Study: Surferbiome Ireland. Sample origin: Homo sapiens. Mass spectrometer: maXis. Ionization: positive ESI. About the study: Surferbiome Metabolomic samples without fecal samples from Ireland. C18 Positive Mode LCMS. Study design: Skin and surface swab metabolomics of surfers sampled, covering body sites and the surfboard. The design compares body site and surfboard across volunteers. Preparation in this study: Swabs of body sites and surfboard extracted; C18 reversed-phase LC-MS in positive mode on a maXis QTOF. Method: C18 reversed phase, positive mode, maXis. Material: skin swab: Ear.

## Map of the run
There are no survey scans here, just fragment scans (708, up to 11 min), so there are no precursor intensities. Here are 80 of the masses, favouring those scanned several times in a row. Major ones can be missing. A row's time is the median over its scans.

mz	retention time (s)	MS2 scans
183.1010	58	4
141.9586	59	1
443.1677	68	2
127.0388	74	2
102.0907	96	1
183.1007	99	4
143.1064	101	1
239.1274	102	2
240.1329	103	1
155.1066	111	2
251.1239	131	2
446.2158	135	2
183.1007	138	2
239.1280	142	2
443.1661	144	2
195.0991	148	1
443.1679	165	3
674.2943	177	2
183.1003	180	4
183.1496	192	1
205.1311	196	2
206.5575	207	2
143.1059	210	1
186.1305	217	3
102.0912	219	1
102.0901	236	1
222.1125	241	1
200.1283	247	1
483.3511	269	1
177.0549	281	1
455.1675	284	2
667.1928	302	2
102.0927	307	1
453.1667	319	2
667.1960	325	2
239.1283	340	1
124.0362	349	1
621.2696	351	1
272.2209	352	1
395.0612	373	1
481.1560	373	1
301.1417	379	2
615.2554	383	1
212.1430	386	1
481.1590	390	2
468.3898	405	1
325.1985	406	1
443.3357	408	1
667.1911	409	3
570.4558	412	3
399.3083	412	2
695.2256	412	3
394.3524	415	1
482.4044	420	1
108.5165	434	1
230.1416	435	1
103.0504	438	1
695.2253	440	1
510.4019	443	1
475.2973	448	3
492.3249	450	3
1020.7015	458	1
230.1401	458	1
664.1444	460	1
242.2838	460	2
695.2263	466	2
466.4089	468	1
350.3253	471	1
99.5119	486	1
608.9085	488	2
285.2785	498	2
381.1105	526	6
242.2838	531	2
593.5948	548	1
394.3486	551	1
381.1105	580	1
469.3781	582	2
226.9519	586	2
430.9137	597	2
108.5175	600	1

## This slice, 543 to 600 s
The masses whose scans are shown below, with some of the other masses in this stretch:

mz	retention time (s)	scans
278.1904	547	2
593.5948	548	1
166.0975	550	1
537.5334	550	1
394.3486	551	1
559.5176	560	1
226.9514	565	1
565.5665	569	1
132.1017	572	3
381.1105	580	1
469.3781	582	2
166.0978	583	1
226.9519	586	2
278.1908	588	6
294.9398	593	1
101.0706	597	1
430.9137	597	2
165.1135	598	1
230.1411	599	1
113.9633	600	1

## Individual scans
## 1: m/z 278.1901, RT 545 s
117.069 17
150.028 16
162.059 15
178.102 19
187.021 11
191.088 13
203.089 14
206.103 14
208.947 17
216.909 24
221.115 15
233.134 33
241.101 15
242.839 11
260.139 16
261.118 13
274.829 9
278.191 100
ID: Ion formula C20H24N+; adduct and structure open. A better scan would help confirm this.

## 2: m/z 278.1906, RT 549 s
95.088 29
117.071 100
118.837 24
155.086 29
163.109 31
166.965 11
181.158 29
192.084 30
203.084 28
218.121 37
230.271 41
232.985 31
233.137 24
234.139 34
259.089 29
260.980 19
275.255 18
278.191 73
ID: Ion formula probably C20H24N+. Some main peaks are unassigned, so the spectrum may be mixed.

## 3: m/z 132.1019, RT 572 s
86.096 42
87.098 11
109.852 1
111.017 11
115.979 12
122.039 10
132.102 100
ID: Ion formula C6H14NO2+; adduct and structure open. A better scan would help confirm this.

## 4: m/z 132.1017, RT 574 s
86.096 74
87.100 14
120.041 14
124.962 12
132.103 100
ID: C6H14NO2+; most likely C6H13NO2 as [M+H]+. No structure assigned.
Chance of each structure for C6H13NO2 [M+H]+: 0.26 Leucine, CC(C)CC(N)C(=O)O; 0.04 Isoleucine, CCC(C)C(N)C(=O)O; 0.70 something else
Assigned peaks: 132.103 = precursor; 86.096 = C5H12N+ loss of CH2O2

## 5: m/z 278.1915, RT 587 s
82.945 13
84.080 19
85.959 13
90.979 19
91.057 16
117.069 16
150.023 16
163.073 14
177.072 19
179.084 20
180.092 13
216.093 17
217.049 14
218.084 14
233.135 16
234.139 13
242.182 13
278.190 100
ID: Ion formula probably C20H24N+.

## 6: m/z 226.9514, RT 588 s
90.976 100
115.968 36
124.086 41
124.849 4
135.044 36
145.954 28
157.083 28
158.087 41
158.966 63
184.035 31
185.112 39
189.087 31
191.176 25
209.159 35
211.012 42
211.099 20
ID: Likely salt cluster ion. A better scan would help confirm this.

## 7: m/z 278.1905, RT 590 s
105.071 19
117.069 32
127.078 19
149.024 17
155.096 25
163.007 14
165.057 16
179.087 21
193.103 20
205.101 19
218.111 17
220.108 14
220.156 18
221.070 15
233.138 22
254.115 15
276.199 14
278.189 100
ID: Ion formula C20H24N+; adduct and structure open. A better scan would help confirm this.

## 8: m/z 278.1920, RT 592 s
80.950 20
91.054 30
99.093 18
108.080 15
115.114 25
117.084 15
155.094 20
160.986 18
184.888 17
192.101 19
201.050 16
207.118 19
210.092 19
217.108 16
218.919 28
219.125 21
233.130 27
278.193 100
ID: Low-mass fragments fit 91.054 C7H7+. Commonly read as 91.054 (benzyl or tropylium), though other structures fit. No formula scored well. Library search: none.

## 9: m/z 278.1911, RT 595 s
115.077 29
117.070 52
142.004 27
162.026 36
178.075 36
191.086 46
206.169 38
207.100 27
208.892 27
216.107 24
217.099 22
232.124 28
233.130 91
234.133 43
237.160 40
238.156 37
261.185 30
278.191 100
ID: Ion formula probably C20H24N+. A better scan would help confirm this. Some main peaks are unassigned, so the spectrum may be mixed.

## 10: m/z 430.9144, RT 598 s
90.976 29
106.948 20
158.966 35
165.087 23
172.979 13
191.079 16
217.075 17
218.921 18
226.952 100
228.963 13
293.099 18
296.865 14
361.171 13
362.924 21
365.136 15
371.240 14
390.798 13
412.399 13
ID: Likely salt cluster ion. A better scan would help confirm this.

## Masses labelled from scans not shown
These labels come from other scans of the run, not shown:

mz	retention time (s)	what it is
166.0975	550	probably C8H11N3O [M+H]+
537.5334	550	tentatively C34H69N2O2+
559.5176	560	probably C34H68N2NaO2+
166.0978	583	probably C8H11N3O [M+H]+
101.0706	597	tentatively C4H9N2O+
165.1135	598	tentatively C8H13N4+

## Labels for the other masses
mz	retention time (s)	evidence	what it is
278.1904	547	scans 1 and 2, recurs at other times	probably C20H24N+ (perhaps background, or a peak's tail)
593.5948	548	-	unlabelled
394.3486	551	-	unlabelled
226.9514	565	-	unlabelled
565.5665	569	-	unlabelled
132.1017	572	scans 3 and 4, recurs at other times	probably C6H13NO2 [M+H]+ (perhaps background, or a peak's tail)
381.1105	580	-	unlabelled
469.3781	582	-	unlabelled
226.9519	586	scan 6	probably a salt cluster ion
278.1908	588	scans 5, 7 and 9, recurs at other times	tentatively C20H24N+ (perhaps background, or a peak's tail)
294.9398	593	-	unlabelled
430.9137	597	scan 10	probably a salt cluster ion
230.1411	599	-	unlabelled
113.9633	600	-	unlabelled